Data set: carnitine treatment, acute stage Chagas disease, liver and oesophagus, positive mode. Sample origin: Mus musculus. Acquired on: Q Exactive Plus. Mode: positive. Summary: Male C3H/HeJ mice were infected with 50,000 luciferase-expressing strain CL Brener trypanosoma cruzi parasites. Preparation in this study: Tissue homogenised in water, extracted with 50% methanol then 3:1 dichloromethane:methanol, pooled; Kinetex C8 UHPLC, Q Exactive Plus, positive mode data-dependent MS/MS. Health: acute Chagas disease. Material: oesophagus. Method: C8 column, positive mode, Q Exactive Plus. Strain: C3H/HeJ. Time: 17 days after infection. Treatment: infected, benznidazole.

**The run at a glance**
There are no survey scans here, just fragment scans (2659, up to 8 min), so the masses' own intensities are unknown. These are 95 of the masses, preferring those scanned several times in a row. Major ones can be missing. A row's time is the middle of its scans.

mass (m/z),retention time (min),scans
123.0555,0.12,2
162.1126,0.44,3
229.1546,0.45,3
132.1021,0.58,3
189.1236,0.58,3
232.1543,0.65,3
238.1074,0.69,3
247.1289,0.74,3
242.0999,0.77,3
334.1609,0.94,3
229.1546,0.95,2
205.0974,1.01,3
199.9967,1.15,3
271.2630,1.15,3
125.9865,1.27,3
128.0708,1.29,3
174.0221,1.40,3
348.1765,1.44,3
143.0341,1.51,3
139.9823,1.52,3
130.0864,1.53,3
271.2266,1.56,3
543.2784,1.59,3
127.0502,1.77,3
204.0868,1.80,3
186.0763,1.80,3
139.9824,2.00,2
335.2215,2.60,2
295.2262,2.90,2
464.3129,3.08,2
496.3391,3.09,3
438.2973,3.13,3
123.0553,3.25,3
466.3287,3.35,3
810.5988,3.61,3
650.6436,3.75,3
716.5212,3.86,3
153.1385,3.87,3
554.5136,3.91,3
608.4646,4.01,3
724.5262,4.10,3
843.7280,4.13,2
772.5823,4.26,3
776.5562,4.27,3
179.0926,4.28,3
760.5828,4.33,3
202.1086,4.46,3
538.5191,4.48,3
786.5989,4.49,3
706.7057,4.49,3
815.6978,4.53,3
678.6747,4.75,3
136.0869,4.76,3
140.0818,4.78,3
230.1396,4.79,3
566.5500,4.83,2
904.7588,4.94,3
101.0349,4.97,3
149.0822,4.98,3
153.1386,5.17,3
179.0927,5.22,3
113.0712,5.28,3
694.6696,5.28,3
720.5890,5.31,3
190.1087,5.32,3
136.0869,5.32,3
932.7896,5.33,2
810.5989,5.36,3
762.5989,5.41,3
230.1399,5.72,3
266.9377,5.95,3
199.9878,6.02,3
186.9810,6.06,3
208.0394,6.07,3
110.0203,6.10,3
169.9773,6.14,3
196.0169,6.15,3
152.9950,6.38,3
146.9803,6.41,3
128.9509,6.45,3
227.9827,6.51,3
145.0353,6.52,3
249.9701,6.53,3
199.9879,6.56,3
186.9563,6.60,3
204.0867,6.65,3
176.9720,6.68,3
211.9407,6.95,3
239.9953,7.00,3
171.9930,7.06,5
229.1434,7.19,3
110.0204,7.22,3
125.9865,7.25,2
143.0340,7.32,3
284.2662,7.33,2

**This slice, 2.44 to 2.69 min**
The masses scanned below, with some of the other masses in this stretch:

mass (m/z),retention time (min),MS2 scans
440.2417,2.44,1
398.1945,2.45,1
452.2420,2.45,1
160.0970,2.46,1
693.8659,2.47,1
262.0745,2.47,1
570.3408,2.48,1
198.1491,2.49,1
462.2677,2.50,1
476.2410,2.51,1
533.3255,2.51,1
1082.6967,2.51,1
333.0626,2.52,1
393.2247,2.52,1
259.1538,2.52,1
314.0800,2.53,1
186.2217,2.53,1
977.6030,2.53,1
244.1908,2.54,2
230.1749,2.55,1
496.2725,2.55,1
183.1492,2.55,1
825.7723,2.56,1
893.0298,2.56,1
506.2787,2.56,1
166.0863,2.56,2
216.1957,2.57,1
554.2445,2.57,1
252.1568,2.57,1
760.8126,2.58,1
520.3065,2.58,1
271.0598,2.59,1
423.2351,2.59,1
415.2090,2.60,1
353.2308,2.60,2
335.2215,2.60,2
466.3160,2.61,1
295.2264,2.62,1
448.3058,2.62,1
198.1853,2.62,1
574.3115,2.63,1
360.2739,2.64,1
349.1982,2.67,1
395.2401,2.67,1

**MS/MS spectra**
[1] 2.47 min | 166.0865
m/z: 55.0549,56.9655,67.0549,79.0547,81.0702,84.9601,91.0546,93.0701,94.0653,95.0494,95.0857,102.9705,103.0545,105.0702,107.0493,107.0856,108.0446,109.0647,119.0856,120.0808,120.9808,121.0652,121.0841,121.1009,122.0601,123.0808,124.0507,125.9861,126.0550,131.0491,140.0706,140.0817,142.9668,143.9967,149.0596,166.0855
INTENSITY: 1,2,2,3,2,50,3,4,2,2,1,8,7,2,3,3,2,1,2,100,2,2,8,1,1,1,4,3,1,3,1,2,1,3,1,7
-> Likely formula C9H11NO2 ([M+H]+, ion C9H12NO2+).
Candidates for C9H11NO2 [M+H]+, with the chance of each: 49% Phenylalanine, NC(Cc1ccccc1)C(=O)O; 51% other
Fragment ions: 166.0855 C9H12NO2+ (precursor); 120.0808 C8H10N+; 103.0545 C8H7+

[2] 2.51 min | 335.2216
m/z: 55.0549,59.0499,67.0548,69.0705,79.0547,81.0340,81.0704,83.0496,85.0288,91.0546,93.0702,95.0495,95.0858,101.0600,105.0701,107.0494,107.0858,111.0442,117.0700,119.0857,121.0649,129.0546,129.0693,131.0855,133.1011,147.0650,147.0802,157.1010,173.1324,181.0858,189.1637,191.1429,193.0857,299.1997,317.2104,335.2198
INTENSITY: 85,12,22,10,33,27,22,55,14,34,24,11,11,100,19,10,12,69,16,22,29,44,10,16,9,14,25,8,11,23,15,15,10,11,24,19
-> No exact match. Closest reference: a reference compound, CCC=CCC(O)C=CC1C(O)CC2OC(=CCCCC(=O)O)CC21 ([M+H]+ 351.2166), shifted by -15.9949 (-O). Ion C20H31O4+, neutral C20H30O4. Probably one oxygen fewer (a deoxy form); the site is not known. The link is tentative.
Fragment ions: 335.2198 C20H31O4+ (precursor); 317.2104 C20H29O3+; 181.0858 C10H13O3+; 157.1010 C12H13+; 147.0802 C10H11O+; 147.0650 C6H11O4+; 131.0855 C10H11+; 129.0693 C10H9+; 129.0546 C6H9O3+; 121.0649 C8H9O+; 119.0857 C9H11+; 117.0700 C9H9+; 111.0442 C6H7O2+; 107.0858 C8H11+; 105.0701 C8H9+; 101.0600 C5H9O2+; 95.0858 C7H11+; 95.0495 C6H7O+; 93.0702 C7H9+; 91.0546 C7H7+; 83.0496 C5H7O+; 81.0704 C6H9+; 79.0547 C6H7+; 69.0705 C5H9+; 67.0548 C5H7+; 55.0549 C4H7+

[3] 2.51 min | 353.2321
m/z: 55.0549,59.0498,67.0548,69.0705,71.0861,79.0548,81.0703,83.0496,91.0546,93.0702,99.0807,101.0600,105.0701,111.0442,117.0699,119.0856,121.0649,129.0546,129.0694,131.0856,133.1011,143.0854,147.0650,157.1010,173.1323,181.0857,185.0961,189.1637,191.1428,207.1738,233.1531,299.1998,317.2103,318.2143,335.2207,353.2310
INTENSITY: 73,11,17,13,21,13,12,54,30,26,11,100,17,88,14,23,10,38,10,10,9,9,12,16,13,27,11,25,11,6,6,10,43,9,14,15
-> The ion is C20H33O5+.
Fragment ions: 353.2310 C20H33O5+ (precursor); 233.1531 C15H21O2+; 207.1738 C14H23O+; 191.1428 C13H19O+; 189.1637 C14H21+; 185.0961 C13H13O+; 181.0857 C10H13O3+; 173.1323 C13H17+; 157.1010 C12H13+; 147.0650 C6H11O4+; 143.0854 C11H11+; 133.1011 C10H13+; 131.0856 C10H11+; 129.0694 C10H9+; 129.0546 C6H9O3+; 121.0649 C8H9O+; 119.0856 C9H11+; 117.0699 C9H9+; 111.0442 C6H7O2+; 105.0701 C8H9+; 101.0600 C5H9O2+; 99.0807 C6H11O+; 93.0702 C7H9+; 91.0546 C7H7+; 83.0496 C5H7O+; 81.0703 C6H9+; 79.0548 C6H7+; 71.0861 C5H11+; 69.0705 C5H9+; 67.0548 C5H7+; 59.0498 C3H7O+; 55.0549 C4H7+

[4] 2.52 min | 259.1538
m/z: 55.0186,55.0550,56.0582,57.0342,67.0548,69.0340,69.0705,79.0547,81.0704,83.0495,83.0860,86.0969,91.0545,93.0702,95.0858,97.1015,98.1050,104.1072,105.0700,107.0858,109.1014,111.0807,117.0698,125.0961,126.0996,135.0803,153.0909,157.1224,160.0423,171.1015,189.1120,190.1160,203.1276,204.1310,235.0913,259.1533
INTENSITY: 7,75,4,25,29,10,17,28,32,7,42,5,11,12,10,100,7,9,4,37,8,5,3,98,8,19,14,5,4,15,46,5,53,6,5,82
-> Likely formula C13H22O5 ([M+H]+, ion C13H23O5+).
Candidates for C13H22O5 [M+H]+, with the chance of each: 5% COC(=O)CCCCCCCC(=O)OCC1CO1 (in silico); 4% 9-[(3-methyloxiran-2-yl)methoxy]-9-oxononanoic acid, CC1OC1COC(=O)CCCCCCCC(=O)O; 3% 10-(oxiran-2-ylmethoxy)-10-oxodecanoic acid, O=C(O)CCCCCCCCC(=O)OCC1CO1; 88% other
Fragment ions: 259.1533 C13H23O5+ (precursor); 203.1276 C10H19O4+; 189.1120 C9H17O4+; 171.1015 C9H15O3+; 157.1224 C9H17O2+; 153.0909 C9H13O2+; 135.0803 C9H11O+; 125.0961 C8H13O+; 111.0807 C7H11O+; 109.1014 C8H13+; 107.0858 C8H11+; 105.0700 C8H9+; 97.1015 C7H13+; 95.0858 C7H11+; 93.0702 C7H9+; 91.0545 C7H7+; 83.0860 C6H11+; 83.0495 C5H7O+; 81.0704 C6H9+; 79.0547 C6H7+; 69.0705 C5H9+; 69.0340 C4H5O+; 67.0548 C5H7+; 57.0342 C3H5O+; 55.0550 C4H7+; 55.0186 C3H3O+

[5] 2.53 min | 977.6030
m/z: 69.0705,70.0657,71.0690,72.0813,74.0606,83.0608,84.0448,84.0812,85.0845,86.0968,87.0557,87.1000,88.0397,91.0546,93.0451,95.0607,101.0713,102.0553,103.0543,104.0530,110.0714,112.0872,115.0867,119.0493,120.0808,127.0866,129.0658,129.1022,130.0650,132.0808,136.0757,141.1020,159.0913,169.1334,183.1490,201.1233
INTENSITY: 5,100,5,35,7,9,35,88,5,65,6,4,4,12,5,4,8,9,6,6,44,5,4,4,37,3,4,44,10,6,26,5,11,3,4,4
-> Low-mass fragments fit 159.0913 C10H11N2+, 132.0808 C9H10N+, 130.0650 C9H8N+, 120.0808 C8H10N+, 110.0714 C5H8N3+, 103.0543 C8H7+, 102.0553 C4H8NO2+, 101.0713 C4H9N2O+, 93.0451 C5H5N2+, 91.0546 C7H7+, 87.0557 C3H7N2O+, 86.0968 C5H12N+, 84.0812 C5H10N+, 84.0448 C4H6NO+, 83.0608 C4H7N2+, 74.0606 C3H8NO+, 72.0813 C4H10N+, 70.0657 C4H8N+. Commonly read as 120.0808 (phenylalanine immonium), 110.0714 (histidine immonium), 86.0968 (leucine or isoleucine immonium), though other structures fit.

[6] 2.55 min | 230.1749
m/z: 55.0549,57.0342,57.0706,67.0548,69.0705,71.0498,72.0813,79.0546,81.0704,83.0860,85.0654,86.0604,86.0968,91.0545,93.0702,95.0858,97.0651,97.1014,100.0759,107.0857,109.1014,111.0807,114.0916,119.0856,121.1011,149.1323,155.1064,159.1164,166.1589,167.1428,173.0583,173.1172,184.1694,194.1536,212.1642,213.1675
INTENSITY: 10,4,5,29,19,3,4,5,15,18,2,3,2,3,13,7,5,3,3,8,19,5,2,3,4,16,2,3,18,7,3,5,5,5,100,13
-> Likely formula C12H23NO3 ([M+H]+, ion C12H24NO3+).
Fragment ions: 212.1642 C12H22NO2+; 194.1536 C12H20NO+; 184.1694 C11H22NO+; 173.1172 C9H17O3+; 167.1428 C11H19O+; 166.1589 C11H20N+; 149.1323 C11H17+; 111.0807 C7H11O+; 109.1014 C8H13+; 107.0857 C8H11+; 97.0651 C6H9O+; 95.0858 C7H11+; 93.0702 C7H9+; 83.0860 C6H11+; 81.0704 C6H9+; 79.0546 C6H7+; 69.0705 C5H9+; 67.0548 C5H7+; 57.0706 C4H9+; 57.0342 C3H5O+; 55.0549 C4H7+

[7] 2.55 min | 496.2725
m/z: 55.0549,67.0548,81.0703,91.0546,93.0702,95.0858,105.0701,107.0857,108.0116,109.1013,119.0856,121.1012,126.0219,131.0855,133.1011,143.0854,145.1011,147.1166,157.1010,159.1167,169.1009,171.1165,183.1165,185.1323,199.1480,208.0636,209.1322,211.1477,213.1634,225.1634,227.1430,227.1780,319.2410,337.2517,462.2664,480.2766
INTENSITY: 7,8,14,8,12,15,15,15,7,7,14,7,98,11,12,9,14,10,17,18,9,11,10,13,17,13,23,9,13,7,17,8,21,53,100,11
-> Best ion formula, uncertain: C26H42NO6S+.
Fragment ions: 227.1430 C16H19O+; 225.1634 C17H21+; 213.1634 C16H21+; 211.1477 C16H19+; 209.1322 C16H17+; 208.0636 C7H14NO4S+; 199.1480 C15H19+; 185.1323 C14H17+; 183.1165 C14H15+; 171.1165 C13H15+; 169.1009 C13H13+; 159.1167 C12H15+; 157.1010 C12H13+; 147.1166 C11H15+; 145.1011 C11H13+; 143.0854 C11H11+; 133.1011 C10H13+; 131.0855 C10H11+; 126.0219 C2H8NO3S+; 121.1012 C9H13+; 119.0856 C9H11+; 109.1013 C8H13+; 108.0116 C2H6NO2S+; 107.0857 C8H11+; 105.0701 C8H9+; 95.0858 C7H11+; 93.0702 C7H9+; 91.0546 C7H7+; 81.0703 C6H9+; 67.0548 C5H7+; 55.0549 C4H7+

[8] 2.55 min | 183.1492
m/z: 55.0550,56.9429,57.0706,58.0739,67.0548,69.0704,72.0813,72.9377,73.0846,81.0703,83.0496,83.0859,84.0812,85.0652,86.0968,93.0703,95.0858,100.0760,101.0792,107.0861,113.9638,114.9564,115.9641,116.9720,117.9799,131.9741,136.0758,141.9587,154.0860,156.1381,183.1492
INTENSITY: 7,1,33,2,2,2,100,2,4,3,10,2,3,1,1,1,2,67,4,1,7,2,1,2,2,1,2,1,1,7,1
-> The ion is C10H19N2O+.
Fragment ions: 183.1492 C10H19N2O+ (precursor); 156.1381 C9H18NO+; 100.0760 C5H10NO+; 83.0496 C5H7O+; 72.0813 C4H10N+; 57.0706 C4H9+; 55.0550 C4H7+

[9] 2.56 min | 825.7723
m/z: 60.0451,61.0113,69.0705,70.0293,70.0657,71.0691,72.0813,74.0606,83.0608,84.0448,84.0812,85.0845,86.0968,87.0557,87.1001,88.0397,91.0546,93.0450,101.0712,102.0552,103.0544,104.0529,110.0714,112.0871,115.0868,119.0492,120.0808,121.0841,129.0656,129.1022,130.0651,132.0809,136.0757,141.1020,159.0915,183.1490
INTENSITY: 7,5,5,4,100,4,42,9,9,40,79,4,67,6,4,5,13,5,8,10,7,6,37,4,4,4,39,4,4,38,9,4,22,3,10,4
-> Low-mass fragments fit 159.0915 C10H11N2+, 130.0651 C9H8N+, 120.0808 C8H10N+, 110.0714 C5H8N3+, 103.0544 C8H7+, 102.0552 C4H8NO2+, 101.0712 C4H9N2O+, 93.0450 C5H5N2+, 91.0546 C7H7+, 87.0557 C3H7N2O+, 86.0968 C5H12N+, 84.0812 C5H10N+, 84.0448 C4H6NO+, 83.0608 C4H7N2+, 74.0606 C3H8NO+, 72.0813 C4H10N+, 70.0657 C4H8N+, 69.0705 C5H9+, 60.0451 C2H6NO+. Commonly read as 120.0808 (phenylalanine immonium), 110.0714 (histidine immonium), 86.0968 (leucine or isoleucine immonium), though other structures fit.

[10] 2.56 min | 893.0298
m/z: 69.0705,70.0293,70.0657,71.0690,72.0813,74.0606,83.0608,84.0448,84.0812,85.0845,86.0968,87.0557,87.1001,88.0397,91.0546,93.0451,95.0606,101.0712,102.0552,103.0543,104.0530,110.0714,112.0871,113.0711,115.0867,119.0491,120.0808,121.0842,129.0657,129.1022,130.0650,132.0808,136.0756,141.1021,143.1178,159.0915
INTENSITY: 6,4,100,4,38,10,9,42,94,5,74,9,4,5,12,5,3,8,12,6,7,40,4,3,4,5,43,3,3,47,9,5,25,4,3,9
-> Low-mass fragments fit 159.0915 C10H11N2+, 130.0650 C9H8N+, 120.0808 C8H10N+, 110.0714 C5H8N3+, 103.0543 C8H7+, 102.0552 C4H8NO2+, 101.0712 C4H9N2O+, 91.0546 C7H7+, 87.0557 C3H7N2O+, 86.0968 C5H12N+, 84.0812 C5H10N+, 84.0448 C4H6NO+, 83.0608 C4H7N2+, 74.0606 C3H8NO+, 72.0813 C4H10N+, 70.0657 C4H8N+, 69.0705 C5H9+. Commonly read as 120.0808 (phenylalanine immonium), 110.0714 (histidine immonium), 86.0968 (leucine or isoleucine immonium), though other structures fit.

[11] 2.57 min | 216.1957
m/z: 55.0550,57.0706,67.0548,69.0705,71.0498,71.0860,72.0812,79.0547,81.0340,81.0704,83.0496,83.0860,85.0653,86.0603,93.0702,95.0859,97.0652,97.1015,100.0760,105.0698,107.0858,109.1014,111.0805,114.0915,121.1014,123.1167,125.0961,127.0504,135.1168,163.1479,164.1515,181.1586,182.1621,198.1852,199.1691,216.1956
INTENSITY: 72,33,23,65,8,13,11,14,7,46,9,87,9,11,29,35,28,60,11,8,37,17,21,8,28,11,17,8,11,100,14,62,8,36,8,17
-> The ion is C12H26NO2+.
Fragment ions: 216.1956 C12H26NO2+ (precursor); 199.1691 C12H23O2+; 198.1852 C12H24NO+; 181.1586 C12H21O+; 163.1479 C12H19+; 135.1168 C10H15+; 123.1167 C9H15+; 121.1014 C9H13+; 114.0915 C6H12NO+; 111.0805 C7H11O+; 109.1014 C8H13+; 107.0858 C8H11+; 105.0698 C8H9+; 100.0760 C5H10NO+; 97.1015 C7H13+; 97.0652 C6H9O+; 95.0859 C7H11+; 93.0702 C7H9+; 86.0603 C4H8NO+; 85.0653 C5H9O+; 83.0860 C6H11+; 83.0496 C5H7O+; 81.0704 C6H9+; 81.0340 C5H5O+; 79.0547 C6H7+; 72.0812 C4H10N+; 71.0860 C5H11+; 71.0498 C4H7O+; 69.0705 C5H9+; 67.0548 C5H7+; 57.0706 C4H9+; 55.0550 C4H7+

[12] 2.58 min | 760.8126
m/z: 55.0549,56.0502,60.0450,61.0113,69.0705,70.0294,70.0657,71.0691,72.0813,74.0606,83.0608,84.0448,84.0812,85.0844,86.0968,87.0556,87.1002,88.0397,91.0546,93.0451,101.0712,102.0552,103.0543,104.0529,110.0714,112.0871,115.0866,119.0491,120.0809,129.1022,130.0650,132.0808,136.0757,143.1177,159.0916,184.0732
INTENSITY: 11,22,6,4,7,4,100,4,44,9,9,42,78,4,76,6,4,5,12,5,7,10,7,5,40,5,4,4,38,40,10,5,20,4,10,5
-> Low-mass fragments fit 159.0916 C10H11N2+, 136.0757 C8H10NO+, 132.0808 C9H10N+, 130.0650 C9H8N+, 120.0809 C8H10N+, 110.0714 C5H8N3+, 103.0543 C8H7+, 102.0552 C4H8NO2+, 101.0712 C4H9N2O+, 91.0546 C7H7+, 87.0556 C3H7N2O+, 86.0968 C5H12N+, 84.0812 C5H10N+, 84.0448 C4H6NO+, 83.0608 C4H7N2+, 74.0606 C3H8NO+, 72.0813 C4H10N+, 70.0657 C4H8N+, 69.0705 C5H9+, 60.0450 C2H6NO+, 56.0502 C3H6N+, 55.0549 C4H7+. Commonly read as 136.0757 (tyrosine immonium), 120.0809 (phenylalanine immonium), 110.0714 (histidine immonium), though other structures fit.

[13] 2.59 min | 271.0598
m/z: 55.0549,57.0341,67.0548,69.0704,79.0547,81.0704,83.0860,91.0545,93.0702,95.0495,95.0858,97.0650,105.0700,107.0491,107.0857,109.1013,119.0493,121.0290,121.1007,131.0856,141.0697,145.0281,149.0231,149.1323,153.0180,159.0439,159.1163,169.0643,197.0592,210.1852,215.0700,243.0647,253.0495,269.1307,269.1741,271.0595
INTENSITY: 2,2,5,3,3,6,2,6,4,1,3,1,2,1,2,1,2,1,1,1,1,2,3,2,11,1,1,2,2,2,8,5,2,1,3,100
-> The ion is C15H11O5+.
Fragment ions: 271.0595 C15H11O5+ (precursor); 253.0495 C15H9O4+; 243.0647 C14H11O4+; 215.0700 C13H11O3+; 197.0592 C13H9O2+; 169.0643 C12H9O+; 159.0439 C10H7O2+; 153.0180 C7H5O4+; 149.0231 C8H5O3+; 145.0281 C9H5O2+; 141.0697 C11H9+; 121.0290 C7H5O2+; 119.0493 C8H7O+; 107.0491 C7H7O+; 91.0545 C7H7+; 57.0341 C3H5O+

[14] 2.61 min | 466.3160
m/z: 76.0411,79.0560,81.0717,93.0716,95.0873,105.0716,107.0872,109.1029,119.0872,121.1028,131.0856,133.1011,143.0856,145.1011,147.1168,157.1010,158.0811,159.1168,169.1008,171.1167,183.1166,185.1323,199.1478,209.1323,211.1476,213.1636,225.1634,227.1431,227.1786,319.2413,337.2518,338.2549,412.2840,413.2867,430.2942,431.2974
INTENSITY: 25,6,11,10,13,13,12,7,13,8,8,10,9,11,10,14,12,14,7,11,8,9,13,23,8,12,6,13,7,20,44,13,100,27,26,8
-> [M+H]+, C26H43NO6, CC(CCC(=O)NCC(=O)O)C1CCC2C3C(O)CC4CC(O)CCC4(C)C3CC(O)C12C, glycocholic acid [level 2].
Fragment ions: 430.2942 C26H40NO4+; 412.2840 C26H38NO3+; 337.2518 C24H33O+; 319.2413 C24H31+; 227.1431 C16H19O+; 225.1634 C17H21+; 213.1636 C16H21+; 211.1476 C16H19+; 209.1323 C16H17+; 199.1478 C15H19+; 185.1323 C14H17+; 183.1166 C14H15+; 171.1167 C13H15+; 169.1008 C13H13+; 159.1168 C12H15+; 158.0811 C7H12NO3+ (piece *C(C)CCC(=O)NCC(=O)O); 157.1010 C12H13+; 147.1168 C11H15+; 145.1011 C11H13+; 143.0856 C11H11+; 133.1011 C10H13+; 131.0856 C10H11+

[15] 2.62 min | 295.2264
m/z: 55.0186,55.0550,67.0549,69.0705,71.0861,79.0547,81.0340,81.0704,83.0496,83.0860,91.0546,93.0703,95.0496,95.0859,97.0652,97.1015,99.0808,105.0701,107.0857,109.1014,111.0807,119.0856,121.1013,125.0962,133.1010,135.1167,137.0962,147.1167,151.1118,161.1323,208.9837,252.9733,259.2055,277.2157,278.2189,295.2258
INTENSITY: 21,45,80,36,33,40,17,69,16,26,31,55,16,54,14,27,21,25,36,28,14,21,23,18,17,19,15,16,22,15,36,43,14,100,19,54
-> The ion is C18H31O3+.
Fragment ions: 295.2258 C18H31O3+ (precursor); 277.2157 C18H29O2+; 259.2055 C18H27O+; 161.1323 C12H17+; 151.1118 C10H15O+; 147.1167 C11H15+; 137.0962 C9H13O+; 135.1167 C10H15+; 133.1010 C10H13+; 125.0962 C8H13O+; 121.1013 C9H13+; 119.0856 C9H11+; 111.0807 C7H11O+; 109.1014 C8H13+; 107.0857 C8H11+; 105.0701 C8H9+; 99.0808 C6H11O+; 97.1015 C7H13+; 97.0652 C6H9O+; 95.0859 C7H11+; 95.0496 C6H7O+; 93.0703 C7H9+; 91.0546 C7H7+; 83.0860 C6H11+; 83.0496 C5H7O+; 81.0704 C6H9+; 81.0340 C5H5O+; 79.0547 C6H7+; 71.0861 C5H11+; 69.0705 C5H9+; 67.0549 C5H7+; 55.0550 C4H7+; 55.0186 C3H3O+

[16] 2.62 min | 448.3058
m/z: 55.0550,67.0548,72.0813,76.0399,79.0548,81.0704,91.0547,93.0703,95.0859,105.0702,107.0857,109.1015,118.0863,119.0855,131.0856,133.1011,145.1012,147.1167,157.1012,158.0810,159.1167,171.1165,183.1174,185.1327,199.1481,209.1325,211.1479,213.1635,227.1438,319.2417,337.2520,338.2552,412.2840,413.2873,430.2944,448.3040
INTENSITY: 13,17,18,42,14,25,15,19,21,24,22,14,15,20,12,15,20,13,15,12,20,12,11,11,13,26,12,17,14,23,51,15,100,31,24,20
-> Appears at about the same time as scan 14, and together they fit one molecule, C26H43NO6, as [M+H]+ there and [M+H-H2O]+ here. Neutral formula C26H43NO6 ([M+H-H2O]+); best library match glycocholic acid, SMILES CC(CCC(=O)NCC(=O)O)C1CCC2C3C(O)CC4CC(O)CCC4(C)C3CC(O)C12C.
Fragment ions: 448.3040 C26H42NO5+ (precursor); 430.2944 C26H40NO4+; 412.2840 C26H38NO3+; 337.2520 C24H33O+; 319.2417 C24H31+; 227.1438 C16H19O+; 213.1635 C16H21+; 211.1479 C16H19+; 209.1325 C16H17+; 199.1481 C15H19+; 185.1327 C14H17+; 183.1174 C14H15+; 171.1165 C13H15+; 159.1167 C12H15+; 158.0810 C7H12NO3+ (piece *C(C)CCC(=O)NCC(=O)O); 157.1012 C12H13+; 147.1167 C11H15+; 145.1012 C11H13+; 133.1011 C10H13+; 131.0856 C10H11+; 119.0855 C9H11+; 109.1015 C8H13+; 107.0857 C8H11+; 105.0702 C8H9+; 95.0859 C7H11+; 93.0703 C7H9+; 91.0547 C7H7+; 81.0704 C6H9+; 79.0548 C6H7+; 76.0399 C2H6NO2+; 67.0548 C5H7+; 55.0550 C4H7+

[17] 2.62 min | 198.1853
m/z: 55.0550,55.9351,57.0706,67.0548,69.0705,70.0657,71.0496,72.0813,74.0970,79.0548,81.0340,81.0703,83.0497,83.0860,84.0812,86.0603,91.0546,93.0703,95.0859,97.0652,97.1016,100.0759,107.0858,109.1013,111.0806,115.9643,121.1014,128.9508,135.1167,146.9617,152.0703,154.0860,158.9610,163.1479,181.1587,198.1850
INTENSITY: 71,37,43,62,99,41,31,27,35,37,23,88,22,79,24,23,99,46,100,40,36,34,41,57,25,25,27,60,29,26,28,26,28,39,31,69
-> The ion is C12H24NO+.
Fragment ions: 198.1850 C12H24NO+ (precursor); 181.1587 C12H21O+; 163.1479 C12H19+; 135.1167 C10H15+; 121.1014 C9H13+; 111.0806 C7H11O+; 109.1013 C8H13+; 107.0858 C8H11+; 100.0759 C5H10NO+; 97.1016 C7H13+; 97.0652 C6H9O+; 95.0859 C7H11+; 93.0703 C7H9+; 91.0546 C7H7+; 86.0603 C4H8NO+; 84.0812 C5H10N+; 83.0860 C6H11+; 83.0497 C5H7O+; 81.0703 C6H9+; 81.0340 C5H5O+; 79.0548 C6H7+; 74.0970 C4H12N+; 72.0813 C4H10N+; 71.0496 C4H7O+; 70.0657 C4H8N+; 69.0705 C5H9+; 67.0548 C5H7+; 57.0706 C4H9+; 55.0550 C4H7+

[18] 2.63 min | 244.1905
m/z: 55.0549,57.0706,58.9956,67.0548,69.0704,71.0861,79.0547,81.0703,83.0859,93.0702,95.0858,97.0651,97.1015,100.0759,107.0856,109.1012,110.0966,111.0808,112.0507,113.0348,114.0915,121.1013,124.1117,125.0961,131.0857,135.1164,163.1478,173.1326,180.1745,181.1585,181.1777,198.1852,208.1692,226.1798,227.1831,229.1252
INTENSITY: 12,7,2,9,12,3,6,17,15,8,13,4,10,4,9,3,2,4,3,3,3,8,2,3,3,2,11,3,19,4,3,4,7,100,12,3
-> Likely formula C13H25NO3 ([M+H]+, ion C13H26NO3+). Class: Fatty Acyls.
Candidates for C13H25NO3 [M+H]+, with the chance of each: 21% 13-amino-13-oxotridecanoic acid, NC(=O)CCCCCCCCCCCC(=O)O (in silico); 79% other
Fragment ions: 226.1798 C13H24NO2+; 208.1692 C13H22NO+; 181.1585 C12H21O+; 180.1745 C12H22N+; 163.1478 C12H19+; 121.1013 C9H13+; 107.0856 C8H11+; 97.1015 C7H13+; 97.0651 C6H9O+; 95.0858 C7H11+; 93.0702 C7H9+; 83.0859 C6H11+; 81.0703 C6H9+; 79.0547 C6H7+; 69.0704 C5H9+; 67.0548 C5H7+; 57.0706 C4H9+; 55.0549 C4H7+

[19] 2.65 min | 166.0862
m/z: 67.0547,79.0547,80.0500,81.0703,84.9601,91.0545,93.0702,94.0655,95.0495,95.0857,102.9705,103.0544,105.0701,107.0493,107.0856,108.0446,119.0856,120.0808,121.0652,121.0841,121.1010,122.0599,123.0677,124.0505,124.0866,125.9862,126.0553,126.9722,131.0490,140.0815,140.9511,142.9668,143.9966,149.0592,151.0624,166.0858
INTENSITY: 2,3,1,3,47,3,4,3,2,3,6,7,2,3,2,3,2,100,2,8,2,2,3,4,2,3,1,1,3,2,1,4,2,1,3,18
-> Likely formula C9H11NO2 ([M+H]+, ion C9H12NO2+).
Candidates for C9H11NO2 [M+H]+, with the chance of each: 49% Phenylalanine, NC(Cc1ccccc1)C(=O)O; 51% other
Fragment ions: 166.0858 C9H12NO2+ (precursor); 120.0808 C8H10N+; 103.0544 C8H7+; 93.0702 C7H9+

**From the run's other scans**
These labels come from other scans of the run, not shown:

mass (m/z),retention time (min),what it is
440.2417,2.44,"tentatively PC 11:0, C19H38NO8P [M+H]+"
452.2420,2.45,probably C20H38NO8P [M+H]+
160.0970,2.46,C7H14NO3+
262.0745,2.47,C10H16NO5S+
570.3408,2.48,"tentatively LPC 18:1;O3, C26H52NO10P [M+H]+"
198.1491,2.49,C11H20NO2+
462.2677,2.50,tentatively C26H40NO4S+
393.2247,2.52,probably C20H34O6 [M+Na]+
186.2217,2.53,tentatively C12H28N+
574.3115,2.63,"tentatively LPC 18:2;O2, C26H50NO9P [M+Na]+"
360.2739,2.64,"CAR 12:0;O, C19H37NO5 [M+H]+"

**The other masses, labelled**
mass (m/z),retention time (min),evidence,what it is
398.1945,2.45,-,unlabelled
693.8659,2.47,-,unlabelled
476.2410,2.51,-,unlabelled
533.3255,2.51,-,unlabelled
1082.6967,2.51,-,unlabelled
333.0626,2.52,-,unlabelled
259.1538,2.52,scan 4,probably C13H22O5 [M+H]+
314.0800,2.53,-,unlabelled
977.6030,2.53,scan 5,unlabelled
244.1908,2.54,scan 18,probably C13H25NO3 [M+H]+
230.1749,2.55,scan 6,probably C12H23NO3 [M+H]+
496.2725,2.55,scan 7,tentatively C26H42NO6S+
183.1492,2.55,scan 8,C10H19N2O+
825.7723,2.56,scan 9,unlabelled
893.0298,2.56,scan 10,unlabelled
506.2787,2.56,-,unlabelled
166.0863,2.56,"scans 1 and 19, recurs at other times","probably C9H11NO2 [M+H]+ (perhaps background, or a peak's tail)"
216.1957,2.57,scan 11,C12H26NO2+
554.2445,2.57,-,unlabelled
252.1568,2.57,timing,probably [M+Na]+ of the molecule that gives 230.1749 (C12H23NO3)
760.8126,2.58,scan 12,unlabelled
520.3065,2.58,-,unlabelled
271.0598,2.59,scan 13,C15H11O5+
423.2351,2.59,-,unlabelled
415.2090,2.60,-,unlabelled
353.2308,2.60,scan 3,C20H33O5+
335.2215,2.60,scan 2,probably C20H30O4 [M+H]+
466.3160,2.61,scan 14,"putatively glycocholic acid, C26H43NO6 [M+H]+"
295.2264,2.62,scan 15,C18H31O3+
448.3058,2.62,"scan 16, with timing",probably [M+H-H2O]+ of the molecule that gives 466.3160 (putatively glycocholic acid)
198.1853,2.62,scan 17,C12H24NO+
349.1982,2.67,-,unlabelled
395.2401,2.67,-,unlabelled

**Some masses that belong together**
- At 2.55 min, 2 masses probably come from one molecule, C12H23NO3: 230.1749 [M+H]+ and 252.1568 [M+Na]+.
- At 2.61 min, 2 masses probably come from one molecule, putatively glycocholic acid (C26H43NO6): 466.3160 [M+H]+ and 448.3058 [M+H-H2O]+.